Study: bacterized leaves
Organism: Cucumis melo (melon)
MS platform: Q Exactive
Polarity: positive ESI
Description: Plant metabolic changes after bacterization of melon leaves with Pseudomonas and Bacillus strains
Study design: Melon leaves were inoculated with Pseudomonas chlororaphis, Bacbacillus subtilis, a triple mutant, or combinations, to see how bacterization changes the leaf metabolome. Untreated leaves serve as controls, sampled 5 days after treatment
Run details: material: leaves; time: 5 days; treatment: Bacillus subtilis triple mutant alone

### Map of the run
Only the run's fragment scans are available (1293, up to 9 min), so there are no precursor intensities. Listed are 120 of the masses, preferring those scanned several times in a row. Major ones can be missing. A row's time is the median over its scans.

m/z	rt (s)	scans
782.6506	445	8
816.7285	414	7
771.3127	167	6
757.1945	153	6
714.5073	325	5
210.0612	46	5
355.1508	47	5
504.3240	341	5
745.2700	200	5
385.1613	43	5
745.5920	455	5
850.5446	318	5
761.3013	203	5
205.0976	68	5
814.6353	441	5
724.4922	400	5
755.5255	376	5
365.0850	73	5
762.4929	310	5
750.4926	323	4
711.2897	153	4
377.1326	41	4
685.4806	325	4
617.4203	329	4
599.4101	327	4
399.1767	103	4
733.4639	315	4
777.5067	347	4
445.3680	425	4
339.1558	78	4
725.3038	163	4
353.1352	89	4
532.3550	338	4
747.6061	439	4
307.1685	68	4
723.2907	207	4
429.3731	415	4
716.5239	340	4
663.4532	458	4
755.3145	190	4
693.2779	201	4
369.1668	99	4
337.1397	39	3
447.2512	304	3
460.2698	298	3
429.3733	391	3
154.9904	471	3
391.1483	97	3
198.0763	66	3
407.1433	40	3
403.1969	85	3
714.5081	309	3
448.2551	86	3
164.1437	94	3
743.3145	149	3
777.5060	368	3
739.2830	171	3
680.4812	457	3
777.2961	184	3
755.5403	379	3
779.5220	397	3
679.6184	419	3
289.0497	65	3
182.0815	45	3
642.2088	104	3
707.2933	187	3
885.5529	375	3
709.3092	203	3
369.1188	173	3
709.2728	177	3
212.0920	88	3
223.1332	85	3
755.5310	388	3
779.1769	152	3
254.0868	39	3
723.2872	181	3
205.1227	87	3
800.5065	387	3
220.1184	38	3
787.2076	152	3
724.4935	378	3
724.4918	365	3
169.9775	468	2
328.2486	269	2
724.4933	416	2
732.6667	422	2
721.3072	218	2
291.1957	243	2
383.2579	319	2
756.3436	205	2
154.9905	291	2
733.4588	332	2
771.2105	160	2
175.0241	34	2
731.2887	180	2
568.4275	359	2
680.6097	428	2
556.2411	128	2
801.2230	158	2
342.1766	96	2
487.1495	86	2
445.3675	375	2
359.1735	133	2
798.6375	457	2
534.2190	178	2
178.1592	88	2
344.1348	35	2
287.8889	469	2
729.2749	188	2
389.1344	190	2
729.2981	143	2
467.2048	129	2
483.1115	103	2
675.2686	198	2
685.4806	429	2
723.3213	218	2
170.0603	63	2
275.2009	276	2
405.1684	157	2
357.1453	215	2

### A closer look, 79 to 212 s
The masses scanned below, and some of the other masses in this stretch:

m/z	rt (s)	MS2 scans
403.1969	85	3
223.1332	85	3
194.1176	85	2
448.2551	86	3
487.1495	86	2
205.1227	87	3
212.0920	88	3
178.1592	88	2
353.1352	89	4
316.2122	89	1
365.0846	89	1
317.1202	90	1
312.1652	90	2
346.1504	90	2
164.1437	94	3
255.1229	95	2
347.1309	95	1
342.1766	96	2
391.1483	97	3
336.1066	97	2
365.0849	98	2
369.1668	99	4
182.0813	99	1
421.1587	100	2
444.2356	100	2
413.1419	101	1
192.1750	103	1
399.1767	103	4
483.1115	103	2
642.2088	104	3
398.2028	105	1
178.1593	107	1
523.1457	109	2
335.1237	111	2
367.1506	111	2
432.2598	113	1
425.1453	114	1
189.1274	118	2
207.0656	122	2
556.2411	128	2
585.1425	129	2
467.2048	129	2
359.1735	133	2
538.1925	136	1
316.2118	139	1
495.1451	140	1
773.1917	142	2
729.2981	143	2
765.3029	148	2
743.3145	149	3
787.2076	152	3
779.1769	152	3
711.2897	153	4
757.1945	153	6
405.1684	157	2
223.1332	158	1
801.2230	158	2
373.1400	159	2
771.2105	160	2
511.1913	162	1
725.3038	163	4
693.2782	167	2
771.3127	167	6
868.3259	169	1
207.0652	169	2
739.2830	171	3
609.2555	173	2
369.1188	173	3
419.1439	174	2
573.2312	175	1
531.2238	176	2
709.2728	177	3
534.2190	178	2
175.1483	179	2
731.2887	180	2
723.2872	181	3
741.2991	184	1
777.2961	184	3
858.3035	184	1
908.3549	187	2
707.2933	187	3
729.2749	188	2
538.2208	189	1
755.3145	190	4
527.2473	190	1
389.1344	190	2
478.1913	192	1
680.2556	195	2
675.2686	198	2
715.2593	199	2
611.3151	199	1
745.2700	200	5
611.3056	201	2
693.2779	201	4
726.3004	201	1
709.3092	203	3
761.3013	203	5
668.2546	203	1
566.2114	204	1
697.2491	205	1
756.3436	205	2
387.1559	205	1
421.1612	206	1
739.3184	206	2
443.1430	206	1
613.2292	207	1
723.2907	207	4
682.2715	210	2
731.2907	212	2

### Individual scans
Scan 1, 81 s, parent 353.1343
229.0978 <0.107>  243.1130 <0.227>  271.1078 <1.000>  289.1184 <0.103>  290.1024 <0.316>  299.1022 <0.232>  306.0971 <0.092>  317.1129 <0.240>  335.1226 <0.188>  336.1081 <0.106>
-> C16H21N2O7+; most likely C16H20N2O7 as [M+H]+. No structure assigned. Confidence 0.79.
Peak formulas, by exact mass: 336.1081 = C16H18NO7+ (loss of NH3) | 317.1129 = C16H17N2O5+ (loss of 2 H2O) | 306.0971 = C15H16NO6+ (loss of CH5NO) | 299.1022 = C16H15N2O4+ (loss of 3 H2O) | 290.1024 = C15H16NO5+ (loss of CH5NO2) | 289.1184 = C15H17N2O4+ (loss of CH2O2 + H2O) | 271.1078 = C15H15N2O3+ | 243.1130 = C14H15N2O2+ | 229.0978 = C13H13N2O2+

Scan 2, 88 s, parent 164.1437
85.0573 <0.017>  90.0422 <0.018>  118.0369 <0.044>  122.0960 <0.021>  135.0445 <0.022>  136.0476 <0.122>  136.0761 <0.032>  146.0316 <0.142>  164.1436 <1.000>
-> Best ion formula, uncertain: C11H18N+. This scan alone may not settle the call.

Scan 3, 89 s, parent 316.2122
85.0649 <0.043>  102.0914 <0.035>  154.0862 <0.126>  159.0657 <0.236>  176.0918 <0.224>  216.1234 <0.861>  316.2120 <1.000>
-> Tentatively COC(=O)CCC(=O)OCCN1C(C)(C)CC(O)CC1(C)C (C16H29NO5, [M+H]+). Confidence 0.65.
Possible structures for C16H29NO5 [M+H]+ (probability): COC(=O)CCC(=O)OCCN1C(C)(C)CC(O)CC1(C)C, p=0.65 | C=C(CC(=O)OC)OOCCN1C(C)(C)CC(O)CC1(C)C, p=0.06 | COC(=O)CCC(=O)OCCN1C(C)(C)CCC(O)C1(C)C, p=0.03 | something else, p=0.26
Peak formulas, by exact mass: 316.2120 = C16H30NO5+ precursor | 216.1234 = C10H18NO4+ | 176.0918 = C7H14NO4+ | 159.0657 = C7H11O4+ | 154.0862 = C8H12NO2+ | 102.0914 = C5H12NO+ | 85.0649 = C5H9O+

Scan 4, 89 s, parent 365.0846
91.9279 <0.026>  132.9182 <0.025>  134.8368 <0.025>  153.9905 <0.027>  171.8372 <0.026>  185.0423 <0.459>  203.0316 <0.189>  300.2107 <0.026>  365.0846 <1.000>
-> Best ion formula, uncertain: C15H18NaO9+. Confidence 0.84.
Possible structures for C15H18O9 [M+Na]+ (probability): Caffeic acid 3-glucoside, O=C(O)C=Cc1ccc(O)c(OC2OC(CO)C(O)C(O)C2O)c1, p=0.11 | Glucocaffeic acid, O=C(O)C=Cc1ccc(OC2OC(CO)C(O)C(O)C2O)c(O)c1, p=0.06 | O=C(O)C(=Cc1ccc(O)cc1)OC1OC(CO)C(O)C(O)C1O, p=0.03 | something else, p=0.80
Peak formulas, by exact mass: 365.0846 = C15H18NaO9+ precursor | 203.0316 = C9H8NaO4+ | 185.0423 = C6H10NaO5+

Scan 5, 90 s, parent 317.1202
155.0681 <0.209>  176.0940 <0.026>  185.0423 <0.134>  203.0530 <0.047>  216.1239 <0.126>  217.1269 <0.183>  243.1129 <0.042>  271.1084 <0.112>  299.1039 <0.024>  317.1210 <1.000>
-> C12H22NaO8+; most likely C12H22O8 as [M+Na]+. No structure assigned.

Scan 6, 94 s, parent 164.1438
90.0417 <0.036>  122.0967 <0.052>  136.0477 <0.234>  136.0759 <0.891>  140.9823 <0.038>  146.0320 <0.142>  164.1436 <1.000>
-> Best ion formula, uncertain: C11H18N+. This scan alone may not settle the call.

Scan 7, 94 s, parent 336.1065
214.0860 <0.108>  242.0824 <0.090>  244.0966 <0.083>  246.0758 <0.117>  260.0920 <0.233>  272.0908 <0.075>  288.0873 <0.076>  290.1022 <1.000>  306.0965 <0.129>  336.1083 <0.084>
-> C16H18NO7+; most likely C16H17NO7 as [M+H]+. No structure assigned. Confidence 0.71.
Possible structures for C16H17NO7 [M+H]+ (probability): Salfredin A7, CC(C(=O)O)C1Cc2c(cc3c(c2O)CN(C(C)C(=O)O)C3=O)O1, p=0.13 | CCN1C(=O)c2c(cc3c(c2O)OCO3)C2=CC(O)C(O)C(O)C21, p=0.03 | something else, p=0.84
Peak formulas, by exact mass: 336.1083 = C16H18NO7+ precursor | 306.0965 = C15H16NO6+ (loss of CH2O) | 290.1022 = C15H16NO5+ (loss of CH2O2) | 288.0873 = C15H14NO5+ (loss of CH4O2) | 260.0920 = C14H14NO4+ (loss of C2H4O3) | 246.0758 = C13H12NO4+ (loss of C3H6O3) | 244.0966 = C14H14NO3+ (loss of C2H4O4) | 214.0860 = C13H12NO2+

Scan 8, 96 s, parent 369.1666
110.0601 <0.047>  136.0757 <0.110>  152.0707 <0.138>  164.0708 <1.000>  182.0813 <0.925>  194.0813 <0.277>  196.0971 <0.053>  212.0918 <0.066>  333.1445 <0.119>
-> Best ion formula, uncertain: C17H25N2O7+. This ion alone may not settle the call. Confidence 0.76.
Peak formulas, by exact mass: 333.1445 = C17H21N2O5+ (loss of 2 H2O) | 212.0918 = C10H14NO4+ | 196.0971 = C10H14NO3+ | 194.0813 = C10H12NO3+ | 182.0813 = C9H12NO3+ | 164.0708 = C9H10NO2+ | 152.0707 = C8H10NO2+ | 136.0757 = C8H10NO+ | 110.0601 = C6H8NO+

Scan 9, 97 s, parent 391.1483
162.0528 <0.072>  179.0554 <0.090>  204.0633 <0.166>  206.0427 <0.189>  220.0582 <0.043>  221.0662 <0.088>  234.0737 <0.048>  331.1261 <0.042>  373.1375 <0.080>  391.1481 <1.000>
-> Precursor loses H2O to 373.1375, C2H4O2 to 331.1261. Formula: undetermined. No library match.

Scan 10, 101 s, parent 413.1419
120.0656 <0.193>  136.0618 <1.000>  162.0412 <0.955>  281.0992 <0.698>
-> [M+H]+ of C15H20N6O8, probably N6-Threonylcarbamoyladenosine, CC(O)C(NC(=O)Nc1ncnc2c1ncn2C1OC(CO)C(O)C1O)C(=O)O. Confidence 0.76. Class: Purine nucleosides.
Possible structures for C15H20N6O8 [M+H]+ (probability): N6-Threonylcarbamoyladenosine, CC(O)C(NC(=O)Nc1ncnc2c1ncn2C1OC(CO)C(O)C1O)C(=O)O, p=0.76 | something else, p=0.24
Peak formulas, by exact mass: 281.0992 = C10H13N6O4+ | 162.0412 = C6H4N5O+ | 136.0618 = C5H6N5+ protonated adenine | 120.0656 = C4H10NO3+

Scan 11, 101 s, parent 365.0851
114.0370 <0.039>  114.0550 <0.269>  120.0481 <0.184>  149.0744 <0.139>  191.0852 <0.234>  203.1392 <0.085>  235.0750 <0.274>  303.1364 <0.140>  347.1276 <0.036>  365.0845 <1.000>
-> Best ion formula, uncertain: C15H18NaO9+. This scan alone may not settle the call.

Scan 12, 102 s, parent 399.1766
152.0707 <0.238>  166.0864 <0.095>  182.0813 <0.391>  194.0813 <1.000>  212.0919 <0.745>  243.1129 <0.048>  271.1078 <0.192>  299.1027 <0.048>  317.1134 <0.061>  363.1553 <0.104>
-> Best ion formula, uncertain: C18H27N2O8+. Confidence 0.84.
Peak formulas, by exact mass: 363.1553 = C18H23N2O6+ (loss of 2 H2O) | 317.1134 = C16H17N2O5+ | 299.1027 = C16H15N2O4+ | 271.1078 = C15H15N2O3+ | 212.0919 = C10H14NO4+ | 194.0813 = C10H12NO3+ | 182.0813 = C9H12NO3+ | 166.0864 = C9H12NO2+ | 152.0707 = C8H10NO2+

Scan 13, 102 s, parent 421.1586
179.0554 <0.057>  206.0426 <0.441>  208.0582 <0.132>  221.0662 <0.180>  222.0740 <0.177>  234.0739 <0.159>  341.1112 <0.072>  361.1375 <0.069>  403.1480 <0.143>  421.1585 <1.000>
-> Best ion formula, uncertain: C18H26N2NaO8+. Confidence 0.60.
Peak formulas, by exact mass: 421.1585 = C18H26N2NaO8+ precursor | 403.1480 = C18H24N2NaO7+ (loss of H2O) | 361.1375 = C16H22N2NaO6+ (loss of C2H4O2) | 234.0739 = C10H13NNaO4+ | 222.0740 = C9H13NNaO4+ | 221.0662 = C8H13O7+ | 208.0582 = C8H11NNaO4+ | 206.0426 = C8H9NNaO4+ | 179.0554 = C6H11O6+

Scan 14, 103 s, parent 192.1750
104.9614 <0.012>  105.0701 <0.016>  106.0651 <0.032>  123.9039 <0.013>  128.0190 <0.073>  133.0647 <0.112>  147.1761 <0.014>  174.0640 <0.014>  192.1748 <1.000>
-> Best ion formula, uncertain: C13H22N+. This ion alone may not settle the call.

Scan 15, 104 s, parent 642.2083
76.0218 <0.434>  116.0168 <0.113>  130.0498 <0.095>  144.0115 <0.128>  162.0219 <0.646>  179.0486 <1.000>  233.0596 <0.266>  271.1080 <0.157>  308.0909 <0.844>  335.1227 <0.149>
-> Best ion formula, uncertain: C26H36N5O12S+. Confidence 0.62. Class: Carboxylic acids and derivatives.
Peak formulas, by exact mass: 162.0219 = C5H8NO3S+ | 144.0115 = C5H6NO2S+ | 130.0498 = C5H8NO3+ | 116.0168 = C4H6NOS+ | 76.0218 = C2H6NS+

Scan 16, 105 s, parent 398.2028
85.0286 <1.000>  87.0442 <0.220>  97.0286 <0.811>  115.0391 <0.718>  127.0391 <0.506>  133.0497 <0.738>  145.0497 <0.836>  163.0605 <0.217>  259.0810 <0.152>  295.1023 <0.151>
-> Tentatively C=C(C)CCOC1OC(COC2OCC(O)C(O)C2O)C(O)C(O)C1O or a related isomer (C16H28O10, [M+NH4]+). Confidence 0.52. Class: Fatty Acyls.
Possible structures for C16H28O10 [M+NH4]+ (probability): C=C(C)CCOC1OC(COC2OCC(O)C(O)C2O)C(O)C(O)C1O, p=0.08 | C=C(C)CCOC1OC(COC2OC(CO)C(O)C2O)C(O)C(O)C1O, p=0.05 | CCC=CCOC1OC(COC2OCC(O)C(O)C2O)C(O)C(O)C1O, p=0.05 | something else, p=0.82
Peak formulas, by exact mass: 295.1023 = C11H19O9+ | 163.0605 = C6H11O5+ | 145.0497 = C6H9O4+ | 133.0497 = C5H9O4+ | 127.0391 = C6H7O3+ | 115.0391 = C5H7O3+ | 97.0286 = C5H5O2+ | 87.0442 = C4H7O2+ | 85.0286 = C4H5O2+

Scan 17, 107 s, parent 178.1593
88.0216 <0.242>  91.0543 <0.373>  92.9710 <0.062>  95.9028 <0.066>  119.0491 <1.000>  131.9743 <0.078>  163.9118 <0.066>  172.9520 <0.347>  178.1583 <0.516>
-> Best ion formula, uncertain: C12H20N+. This scan alone may not settle the call.

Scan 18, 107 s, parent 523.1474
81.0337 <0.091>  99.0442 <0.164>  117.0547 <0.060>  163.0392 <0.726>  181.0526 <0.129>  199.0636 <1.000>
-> Low-mass fragments fit 117.0547 C5H9O3+, 99.0442 C5H7O2+, 81.0337 C5H5O+. Tentative formulas, best first: C23H28N2O10P+, score 0.10. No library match.

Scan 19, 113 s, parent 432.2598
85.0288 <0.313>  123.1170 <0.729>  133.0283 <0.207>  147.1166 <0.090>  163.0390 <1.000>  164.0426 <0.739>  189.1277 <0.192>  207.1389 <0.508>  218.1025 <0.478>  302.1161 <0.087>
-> Best ion formula, uncertain: C21H38NO8+. Confidence 0.73.
Peak formulas, by exact mass: 218.1025 = C9H16NO5+ | 207.1389 = C13H19O2+ | 189.1277 = C13H17O+ | 163.0390 = C9H7O3+ | 147.1166 = C11H15+ | 133.0283 = C8H5O2+ | 123.1170 = C9H15+ | 85.0288 = C4H5O2+

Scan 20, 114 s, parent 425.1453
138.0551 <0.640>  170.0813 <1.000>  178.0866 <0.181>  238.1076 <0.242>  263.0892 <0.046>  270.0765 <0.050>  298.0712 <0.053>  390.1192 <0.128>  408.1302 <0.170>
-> Low-mass fragments fit 170.0813 C8H12NO3+, 138.0551 C7H8NO2+. Formula: undetermined. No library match.

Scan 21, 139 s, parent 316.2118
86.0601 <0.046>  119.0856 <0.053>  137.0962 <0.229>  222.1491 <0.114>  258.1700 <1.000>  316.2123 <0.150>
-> Best ion formula, uncertain: C16H30NO5+. Confidence 0.61.
Peak formulas, by exact mass: 316.2123 = C16H30NO5+ precursor | 258.1700 = C13H24NO4+ (loss of C3H6O) | 222.1491 = C13H20NO2+ | 137.0962 = C9H13O+ | 119.0856 = C9H11+ | 86.0601 = C4H8NO+

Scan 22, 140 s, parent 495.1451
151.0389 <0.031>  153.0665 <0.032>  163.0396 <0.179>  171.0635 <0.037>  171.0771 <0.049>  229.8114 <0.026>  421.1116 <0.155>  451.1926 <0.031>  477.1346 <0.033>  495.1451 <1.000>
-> Precursor loses H2O to 477.1346. Low-mass fragments fit 171.0771 C7H11N2O3+, 153.0665 C7H9N2O2+. Formula: undetermined. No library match.

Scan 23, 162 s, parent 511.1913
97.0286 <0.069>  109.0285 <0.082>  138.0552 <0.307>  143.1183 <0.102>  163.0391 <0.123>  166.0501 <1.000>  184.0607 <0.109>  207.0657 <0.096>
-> Low-mass fragments fit 143.1183 C7H15N2O+, 138.0552 C7H8NO2+, 109.0285 C6H5O2+, 97.0286 C5H5O2+. Tentative formulas, best first: C23H31N2O11+, score 0.09. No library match.

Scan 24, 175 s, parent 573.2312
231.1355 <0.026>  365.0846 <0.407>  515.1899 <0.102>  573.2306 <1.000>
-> C28H38NaO11+; most likely C28H38O11 as [M+Na]+. No structure assigned. Confidence 0.97.
Possible structures for C28H38O11 [M+Na]+ (probability): CC(C=CC1(O)C(C)CC(=O)CC1(C)C)OC1OC(COC(=O)C=Cc2ccc(O)c(O)c2)C(O)C(O)C1O, p=0.19 | something else, p=0.81
Peak formulas, by exact mass: 573.2306 = C28H38NaO11+ precursor | 365.0846 = C15H18NaO9+ | 231.1355 = C13H20NaO2+

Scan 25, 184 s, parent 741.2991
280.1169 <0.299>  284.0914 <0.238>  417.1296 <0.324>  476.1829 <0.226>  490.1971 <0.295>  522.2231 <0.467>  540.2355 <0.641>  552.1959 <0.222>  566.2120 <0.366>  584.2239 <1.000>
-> Formula: undetermined. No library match.

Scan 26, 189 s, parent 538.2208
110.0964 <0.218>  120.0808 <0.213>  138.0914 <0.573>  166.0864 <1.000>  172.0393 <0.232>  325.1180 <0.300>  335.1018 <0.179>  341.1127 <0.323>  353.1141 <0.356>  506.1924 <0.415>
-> C28H32N3O8+; most likely C28H31N3O8 as [M+H]+. No structure assigned. Confidence 0.82.
Peak formulas, by exact mass: 506.1924 = C27H28N3O7+ (loss of CH4O) | 353.1141 = C19H17N2O5+ | 341.1127 = C18H17N2O5+ | 335.1018 = C19H15N2O4+ | 325.1180 = C18H17N2O4+ | 172.0393 = C10H6NO2+ | 166.0864 = C9H12NO2+ | 138.0914 = C8H12NO+ | 120.0808 = C8H10N+ | 110.0964 = C7H12N+

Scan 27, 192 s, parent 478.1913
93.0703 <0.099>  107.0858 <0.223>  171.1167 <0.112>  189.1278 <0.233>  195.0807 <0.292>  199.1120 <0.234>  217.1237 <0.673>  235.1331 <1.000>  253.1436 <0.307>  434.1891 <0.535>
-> Best ion formula, uncertain: C20H32NO12+. Confidence 0.68.
Peak formulas, by exact mass: 253.1436 = C14H21O4+ | 235.1331 = C14H19O3+ | 199.1120 = C14H15O+ | 195.0807 = C14H11O+ | 189.1278 = C13H17O+ | 171.1167 = C13H15+ | 107.0858 = C8H11+ | 93.0703 = C7H9+

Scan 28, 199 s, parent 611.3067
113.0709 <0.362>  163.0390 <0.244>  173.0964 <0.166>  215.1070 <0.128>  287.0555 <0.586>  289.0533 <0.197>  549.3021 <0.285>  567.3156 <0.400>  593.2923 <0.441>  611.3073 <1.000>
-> C29H48NaO12+; most likely C29H48O12 as [M+Na]+. No structure assigned. This scan alone may not settle the call. Confidence 0.82.
Peak formulas, by exact mass: 611.3073 = C29H48NaO12+ precursor | 593.2923 = C29H46NaO11+ (loss of H2O) | 567.3156 = C28H48NaO10+ (loss of CO2) | 549.3021 = C28H46NaO9+ (loss of CH2O3) | 289.0533 = C9H14NaO9+ | 287.0555 = C15H11O6+ | 215.1070 = C14H15O2+ | 173.0964 = C12H13O+ | 163.0390 = C9H7O3+

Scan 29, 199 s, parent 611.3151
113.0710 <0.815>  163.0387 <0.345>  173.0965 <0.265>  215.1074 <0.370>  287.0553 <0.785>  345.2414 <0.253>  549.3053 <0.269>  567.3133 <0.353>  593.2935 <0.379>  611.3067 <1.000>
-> Low-mass fragments fit 113.0710 C5H9N2O+. Formula: undetermined. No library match.

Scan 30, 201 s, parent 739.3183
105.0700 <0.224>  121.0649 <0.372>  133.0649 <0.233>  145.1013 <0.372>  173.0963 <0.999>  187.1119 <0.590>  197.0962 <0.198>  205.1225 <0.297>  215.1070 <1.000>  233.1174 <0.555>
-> Best ion formula, uncertain: C36H51O16+. This ion alone may not settle the call. Confidence 0.88.
Peak formulas, by exact mass: 233.1174 = C14H17O3+ | 215.1070 = C14H15O2+ | 205.1225 = C13H17O2+ | 197.0962 = C14H13O+ | 187.1119 = C13H15O+ | 173.0963 = C12H13O+ | 145.1013 = C11H13+ | 133.0649 = C9H9O+ | 121.0649 = C8H9O+ | 105.0700 = C8H9+

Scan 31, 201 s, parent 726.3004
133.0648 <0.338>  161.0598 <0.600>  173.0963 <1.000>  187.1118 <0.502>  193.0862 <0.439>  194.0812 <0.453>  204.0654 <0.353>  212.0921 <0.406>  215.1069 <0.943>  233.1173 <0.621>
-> Formula: undetermined. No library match.

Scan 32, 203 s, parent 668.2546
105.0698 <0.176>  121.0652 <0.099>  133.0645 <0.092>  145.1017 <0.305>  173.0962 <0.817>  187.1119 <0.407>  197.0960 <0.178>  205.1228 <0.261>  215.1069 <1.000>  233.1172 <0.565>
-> C31H42NO15+; most likely C31H38O15 as [M+NH4]+. No structure assigned. Confidence 0.71.
Peak formulas, by exact mass: 233.1172 = C14H17O3+ | 215.1069 = C14H15O2+ | 205.1228 = C13H17O2+ | 197.0960 = C14H13O+ | 187.1119 = C13H15O+ | 173.0962 = C12H13O+ | 145.1017 = C11H13+ | 133.0645 = C9H9O+ | 121.0652 = C8H9O+ | 105.0698 = C8H9+

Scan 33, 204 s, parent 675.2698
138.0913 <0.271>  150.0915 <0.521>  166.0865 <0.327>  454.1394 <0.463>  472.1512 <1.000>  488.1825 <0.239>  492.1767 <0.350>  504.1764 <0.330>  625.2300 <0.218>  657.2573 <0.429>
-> C35H39N4O10+; most likely C35H38N4O10 as [M+H]+. No structure assigned. Confidence 0.90.
Peak formulas, by exact mass: 657.2573 = C35H37N4O9+ (loss of H2O) | 625.2300 = C34H33N4O8+ | 504.1764 = C27H26N3O7+ | 492.1767 = C26H26N3O7+ | 488.1825 = C27H26N3O6+ | 472.1512 = C26H22N3O6+ | 454.1394 = C26H20N3O5+ | 166.0865 = C9H12NO2+ | 150.0915 = C9H12NO+ | 138.0913 = C8H12NO+

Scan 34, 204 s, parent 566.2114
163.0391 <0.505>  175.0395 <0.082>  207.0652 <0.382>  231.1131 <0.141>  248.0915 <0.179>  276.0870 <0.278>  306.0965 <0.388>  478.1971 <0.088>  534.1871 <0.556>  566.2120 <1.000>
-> Tentative formulas, best first: C27H33N3NaO9+, score 0.14. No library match.

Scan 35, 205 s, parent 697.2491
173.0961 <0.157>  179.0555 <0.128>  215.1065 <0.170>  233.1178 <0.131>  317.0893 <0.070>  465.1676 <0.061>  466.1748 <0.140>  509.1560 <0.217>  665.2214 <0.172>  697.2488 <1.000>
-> C35H38N4NaO10+; most likely C35H38N4O10 as [M+Na]+. No structure assigned. This ion alone may not settle the call. Confidence 0.84.
Peak formulas, by exact mass: 697.2488 = C35H38N4NaO10+ precursor | 665.2214 = C34H34N4NaO9+ (loss of CH4O) | 233.1178 = C14H17O3+ | 215.1065 = C14H15O2+ | 179.0555 = C6H11O6+ | 173.0961 = C12H13O+

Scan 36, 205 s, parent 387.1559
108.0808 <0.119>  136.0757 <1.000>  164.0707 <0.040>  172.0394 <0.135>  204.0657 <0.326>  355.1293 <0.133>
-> C20H23N2O6+; most likely C20H22N2O6 as [M+H]+. No structure assigned. This ion alone may not settle the call. Confidence 0.82.
Peak formulas, by exact mass: 355.1293 = C19H19N2O5+ (loss of CH4O) | 204.0657 = C11H10NO3+ | 172.0394 = C10H6NO2+ | 164.0707 = C9H10NO2+ | 136.0757 = C8H10NO+ | 108.0808 = C7H10N+

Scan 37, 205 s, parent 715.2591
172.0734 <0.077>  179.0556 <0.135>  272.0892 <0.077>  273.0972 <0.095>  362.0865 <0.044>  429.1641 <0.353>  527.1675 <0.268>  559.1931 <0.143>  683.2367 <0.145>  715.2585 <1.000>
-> Best ion formula, uncertain: C35H40N4NaO11+. Confidence 0.50.
Peak formulas, by exact mass: 715.2585 = C35H40N4NaO11+ precursor | 429.1641 = C20H26N2NaO7+ | 362.0865 = C17H16NO8+ | 273.0972 = C12H17O7+ | 272.0892 = C13H15NNaO4+ | 172.0734 = C9H11NNaO+

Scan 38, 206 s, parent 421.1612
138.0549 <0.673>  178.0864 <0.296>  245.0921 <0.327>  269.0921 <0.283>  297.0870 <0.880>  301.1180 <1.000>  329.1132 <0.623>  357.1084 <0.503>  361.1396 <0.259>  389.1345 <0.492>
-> Likely metal adduct ion. Confidence 0.59.

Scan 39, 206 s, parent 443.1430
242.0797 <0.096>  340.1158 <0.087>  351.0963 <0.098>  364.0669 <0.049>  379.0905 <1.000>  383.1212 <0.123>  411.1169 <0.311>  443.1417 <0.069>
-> Precursor loses CH4O to 411.1169, C2H4O2 to 383.1212. Tentative formulas, best first: C20H24N2NaO8+, score 0.52. The first would be C20H24N2O8 as [M+Na]+. Under C20H24N2NaO8+: assigned product ions: 411.1169 C19H20N2NaO7+, 383.1212 C18H20N2NaO6+, 351.0963 C17H16N2NaO5+, 340.1158 C17H19NNaO5+, 242.0797 C12H13NNaO3+. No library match.

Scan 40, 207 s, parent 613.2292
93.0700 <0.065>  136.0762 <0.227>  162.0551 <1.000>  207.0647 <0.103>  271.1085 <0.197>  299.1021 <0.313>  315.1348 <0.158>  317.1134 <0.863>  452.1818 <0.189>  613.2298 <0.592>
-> Low-mass fragments fit 136.0762 C8H10NO+, 93.0700 C7H9+. Possible markers: 136.0762 (tyrosine immonium). Formula: undetermined. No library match.

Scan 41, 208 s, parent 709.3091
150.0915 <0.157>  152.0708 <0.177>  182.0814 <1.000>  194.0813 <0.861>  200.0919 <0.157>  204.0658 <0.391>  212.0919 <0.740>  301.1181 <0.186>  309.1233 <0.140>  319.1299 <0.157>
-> Low-mass fragments fit 152.0708 C8H10NO2+, 150.0915 C9H12NO+. Tentative formulas, best first: C36H45N4O11+, score 0.11. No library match.

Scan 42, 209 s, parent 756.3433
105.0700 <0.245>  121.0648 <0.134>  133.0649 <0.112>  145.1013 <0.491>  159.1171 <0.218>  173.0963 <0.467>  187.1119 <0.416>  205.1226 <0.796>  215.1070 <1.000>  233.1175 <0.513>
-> Best ion formula, uncertain: C36H54NO16+. Confidence 0.57.
Peak formulas, by exact mass: 233.1175 = C14H17O3+ | 215.1070 = C14H15O2+ | 205.1226 = C13H17O2+ | 187.1119 = C13H15O+ | 173.0963 = C12H13O+ | 159.1171 = C12H15+ | 145.1013 = C11H13+ | 133.0649 = C9H9O+ | 121.0648 = C8H9O+ | 105.0700 = C8H9+

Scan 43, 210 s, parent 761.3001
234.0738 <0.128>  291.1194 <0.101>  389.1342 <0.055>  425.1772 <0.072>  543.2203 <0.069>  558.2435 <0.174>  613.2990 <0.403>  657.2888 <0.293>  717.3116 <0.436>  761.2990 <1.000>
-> C36H50NaO16+; most likely C36H50O16 as [M+Na]+. No structure assigned. Confidence 0.87.
Peak formulas, by exact mass: 761.2990 = C36H50NaO16+ precursor | 717.3116 = C35H50NaO14+ (loss of CO2) | 558.2435 = C28H39NaO10+• | 543.2203 = C27H36NaO10+ | 425.1772 = C19H30NaO9+ | 389.1342 = C31H17+

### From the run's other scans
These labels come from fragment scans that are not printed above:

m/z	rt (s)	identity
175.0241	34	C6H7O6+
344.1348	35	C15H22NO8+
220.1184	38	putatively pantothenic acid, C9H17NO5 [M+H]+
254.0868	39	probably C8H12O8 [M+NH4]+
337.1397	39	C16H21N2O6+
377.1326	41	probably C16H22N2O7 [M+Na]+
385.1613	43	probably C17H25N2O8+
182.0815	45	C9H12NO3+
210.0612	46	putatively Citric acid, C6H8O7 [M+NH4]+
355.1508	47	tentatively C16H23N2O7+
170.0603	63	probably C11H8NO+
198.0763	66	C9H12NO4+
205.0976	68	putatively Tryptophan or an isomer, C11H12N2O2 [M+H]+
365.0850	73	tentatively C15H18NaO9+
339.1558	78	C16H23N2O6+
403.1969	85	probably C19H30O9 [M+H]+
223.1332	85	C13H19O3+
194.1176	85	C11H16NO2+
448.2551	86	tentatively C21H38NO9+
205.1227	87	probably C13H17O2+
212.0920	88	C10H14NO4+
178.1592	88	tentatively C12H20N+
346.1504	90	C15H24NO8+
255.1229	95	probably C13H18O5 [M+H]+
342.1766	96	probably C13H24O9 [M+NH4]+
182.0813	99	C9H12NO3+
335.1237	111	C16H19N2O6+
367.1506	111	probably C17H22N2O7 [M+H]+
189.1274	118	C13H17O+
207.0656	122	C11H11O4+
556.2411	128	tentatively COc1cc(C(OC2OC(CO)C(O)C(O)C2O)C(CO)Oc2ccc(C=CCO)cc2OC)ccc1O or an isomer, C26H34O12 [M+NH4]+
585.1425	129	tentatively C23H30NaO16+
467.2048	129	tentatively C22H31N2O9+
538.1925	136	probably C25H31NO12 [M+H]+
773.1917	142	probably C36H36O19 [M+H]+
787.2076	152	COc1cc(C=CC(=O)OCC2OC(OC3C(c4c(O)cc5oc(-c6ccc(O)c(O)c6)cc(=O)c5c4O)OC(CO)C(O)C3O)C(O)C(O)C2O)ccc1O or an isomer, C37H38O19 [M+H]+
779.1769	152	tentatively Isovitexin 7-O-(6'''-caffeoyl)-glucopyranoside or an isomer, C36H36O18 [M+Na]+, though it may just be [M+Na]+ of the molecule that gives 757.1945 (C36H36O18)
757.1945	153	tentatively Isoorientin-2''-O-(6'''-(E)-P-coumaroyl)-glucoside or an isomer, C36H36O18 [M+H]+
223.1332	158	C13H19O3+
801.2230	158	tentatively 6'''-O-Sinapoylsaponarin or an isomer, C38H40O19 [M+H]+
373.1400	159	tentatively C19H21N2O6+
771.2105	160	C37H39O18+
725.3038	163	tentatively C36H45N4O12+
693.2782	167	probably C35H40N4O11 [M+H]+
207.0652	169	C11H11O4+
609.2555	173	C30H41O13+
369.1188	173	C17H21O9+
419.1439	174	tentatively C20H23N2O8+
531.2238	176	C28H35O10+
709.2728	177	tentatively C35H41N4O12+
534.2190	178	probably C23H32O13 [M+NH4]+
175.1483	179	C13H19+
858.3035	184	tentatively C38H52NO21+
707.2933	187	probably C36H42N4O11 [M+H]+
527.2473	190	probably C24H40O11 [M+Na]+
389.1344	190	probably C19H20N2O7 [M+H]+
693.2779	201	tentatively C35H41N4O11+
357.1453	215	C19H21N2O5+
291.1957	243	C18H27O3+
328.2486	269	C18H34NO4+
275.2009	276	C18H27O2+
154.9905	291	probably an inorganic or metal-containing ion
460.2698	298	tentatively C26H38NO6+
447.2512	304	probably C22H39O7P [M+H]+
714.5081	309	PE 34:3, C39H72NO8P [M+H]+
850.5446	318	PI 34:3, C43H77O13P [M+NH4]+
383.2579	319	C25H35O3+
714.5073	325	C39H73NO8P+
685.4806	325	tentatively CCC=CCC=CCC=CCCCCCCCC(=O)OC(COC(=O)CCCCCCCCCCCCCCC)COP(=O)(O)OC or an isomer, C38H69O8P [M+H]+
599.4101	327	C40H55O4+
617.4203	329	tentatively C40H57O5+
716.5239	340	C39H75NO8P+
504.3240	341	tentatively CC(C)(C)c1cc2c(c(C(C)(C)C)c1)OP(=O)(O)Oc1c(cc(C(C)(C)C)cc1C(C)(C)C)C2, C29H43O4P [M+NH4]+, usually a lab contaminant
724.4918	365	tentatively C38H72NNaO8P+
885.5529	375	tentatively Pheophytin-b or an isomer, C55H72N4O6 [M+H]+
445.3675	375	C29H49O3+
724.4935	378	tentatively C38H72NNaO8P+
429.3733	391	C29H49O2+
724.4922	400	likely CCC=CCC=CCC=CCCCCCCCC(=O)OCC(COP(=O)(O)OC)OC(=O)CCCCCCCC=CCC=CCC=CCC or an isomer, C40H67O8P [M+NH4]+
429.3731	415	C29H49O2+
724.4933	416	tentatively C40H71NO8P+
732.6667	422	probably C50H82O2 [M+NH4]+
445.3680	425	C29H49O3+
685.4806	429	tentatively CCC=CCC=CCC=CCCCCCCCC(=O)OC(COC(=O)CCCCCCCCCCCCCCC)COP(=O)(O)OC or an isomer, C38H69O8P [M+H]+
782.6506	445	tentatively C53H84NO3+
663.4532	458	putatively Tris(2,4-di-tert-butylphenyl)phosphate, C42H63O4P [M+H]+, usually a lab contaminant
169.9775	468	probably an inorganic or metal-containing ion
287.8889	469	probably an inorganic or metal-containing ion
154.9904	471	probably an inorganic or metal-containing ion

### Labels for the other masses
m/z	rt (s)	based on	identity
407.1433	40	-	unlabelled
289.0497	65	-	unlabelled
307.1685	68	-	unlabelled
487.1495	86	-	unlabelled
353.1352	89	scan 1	probably C16H20N2O7 [M+H]+
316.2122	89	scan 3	tentatively COC(=O)CCC(=O)OCCN1C(C)(C)CC(O)CC1(C)C, C16H29NO5 [M+H]+, usually a lab contaminant
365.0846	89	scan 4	tentatively C15H18NaO9+
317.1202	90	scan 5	probably C12H22O8 [M+Na]+
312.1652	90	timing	probably [M+NH4]+ of the molecule that gives 317.1202 (C12H22O8)
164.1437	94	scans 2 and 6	tentatively C11H18N+
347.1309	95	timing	probably [M+Na]+ of the molecule that gives 342.1766 (C13H24O9)
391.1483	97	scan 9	unlabelled
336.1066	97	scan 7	probably C16H17NO7 [M+H]+
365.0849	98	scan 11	tentatively C15H18NaO9+
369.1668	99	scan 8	tentatively C17H25N2O7+
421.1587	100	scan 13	tentatively C18H26N2NaO8+
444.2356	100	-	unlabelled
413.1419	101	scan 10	likely N6-Threonylcarbamoyladenosine, C15H20N6O8 [M+H]+
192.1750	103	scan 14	tentatively C13H22N+
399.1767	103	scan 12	tentatively C18H27N2O8+
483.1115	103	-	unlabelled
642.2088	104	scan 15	tentatively C26H36N5O12S+
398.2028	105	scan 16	tentatively C=C(C)CCOC1OC(COC2OCC(O)C(O)C2O)C(O)C(O)C1O or an isomer, C16H28O10 [M+NH4]+
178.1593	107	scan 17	tentatively C12H20N+
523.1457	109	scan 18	unlabelled
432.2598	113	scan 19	tentatively C21H38NO8+
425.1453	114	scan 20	unlabelled
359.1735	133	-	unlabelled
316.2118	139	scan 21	tentatively C16H30NO5+
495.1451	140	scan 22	unlabelled
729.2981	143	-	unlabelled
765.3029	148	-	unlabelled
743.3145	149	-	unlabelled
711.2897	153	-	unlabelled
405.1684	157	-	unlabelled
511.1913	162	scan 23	unlabelled
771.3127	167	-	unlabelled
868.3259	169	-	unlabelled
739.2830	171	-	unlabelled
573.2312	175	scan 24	probably C28H38O11 [M+Na]+
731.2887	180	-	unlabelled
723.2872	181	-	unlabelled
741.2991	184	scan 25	unlabelled
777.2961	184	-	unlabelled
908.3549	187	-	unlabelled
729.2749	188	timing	probably [M+Na]+ of the molecule that gives 707.2933 (C36H42N4O11)
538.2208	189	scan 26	probably C28H31N3O8 [M+H]+
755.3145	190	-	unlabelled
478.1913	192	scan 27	tentatively C20H32NO12+
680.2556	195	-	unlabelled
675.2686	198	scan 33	probably C35H38N4O10 [M+H]+
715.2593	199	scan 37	tentatively C35H40N4NaO11+
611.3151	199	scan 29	unlabelled
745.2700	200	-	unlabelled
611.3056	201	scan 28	probably C29H48O12 [M+Na]+
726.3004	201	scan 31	unlabelled
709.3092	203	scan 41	unlabelled
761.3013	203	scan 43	probably C36H50O16 [M+Na]+
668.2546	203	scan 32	probably C31H38O15 [M+NH4]+
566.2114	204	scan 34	unlabelled
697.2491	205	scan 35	probably C35H38N4O10 [M+Na]+
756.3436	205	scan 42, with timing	probably [M+NH4]+ of the molecule that gives 761.3013 (C36H50O16)
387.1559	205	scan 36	probably C20H22N2O6 [M+H]+
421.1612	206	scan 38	probably a metal adduct ion
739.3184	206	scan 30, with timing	probably [M+H]+ of the molecule that gives 761.3013 (C36H50O16)
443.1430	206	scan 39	unlabelled
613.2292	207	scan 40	unlabelled
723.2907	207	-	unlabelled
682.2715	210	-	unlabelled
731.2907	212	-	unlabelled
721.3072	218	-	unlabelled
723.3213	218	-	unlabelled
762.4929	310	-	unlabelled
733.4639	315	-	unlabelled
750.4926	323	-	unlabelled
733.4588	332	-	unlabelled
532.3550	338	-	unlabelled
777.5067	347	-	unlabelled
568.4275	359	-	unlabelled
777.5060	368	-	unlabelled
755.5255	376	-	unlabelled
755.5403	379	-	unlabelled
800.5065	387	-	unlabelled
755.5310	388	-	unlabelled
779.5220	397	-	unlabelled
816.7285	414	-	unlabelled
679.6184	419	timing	probably [M+H-2H2O]+ of the molecule that gives 732.6667 (C50H82O2)
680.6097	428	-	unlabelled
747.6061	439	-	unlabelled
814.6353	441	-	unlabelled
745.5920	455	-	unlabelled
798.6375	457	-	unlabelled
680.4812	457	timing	probably [M+NH4]+ of the molecule that gives 663.4532 (putatively Tris(2,4-di-tert-butylphenyl)phosphate), usually a lab contaminant

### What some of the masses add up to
- At 90 s, 2 masses probably come from one molecule, C12H22O8: 317.1202 [M+Na]+ and 312.1652 [M+NH4]+.
- At 96 s, 2 masses probably come from one molecule, C13H24O9: 342.1766 [M+NH4]+ and 347.1309 [M+Na]+.
- At 187 s, 2 masses probably come from one molecule, C36H42N4O11: 707.2933 [M+H]+ and 729.2749 [M+Na]+.
- At 203 s, 3 masses probably come from one molecule, C36H50O16: 761.3013 [M+Na]+, 739.3184 [M+H]+ and 756.3436 [M+NH4]+.
- At 422 s, 2 masses probably come from one molecule, C50H82O2: 732.6667 [M+NH4]+ and 679.6184 [M+H-2H2O]+.
- At 458 s, 2 masses probably come from one molecule, putatively Tris(2,4-di-tert-butylphenyl)phosphate (C42H63O4P), usually a lab contaminant: 663.4532 [M+H]+ and 680.4812 [M+NH4]+.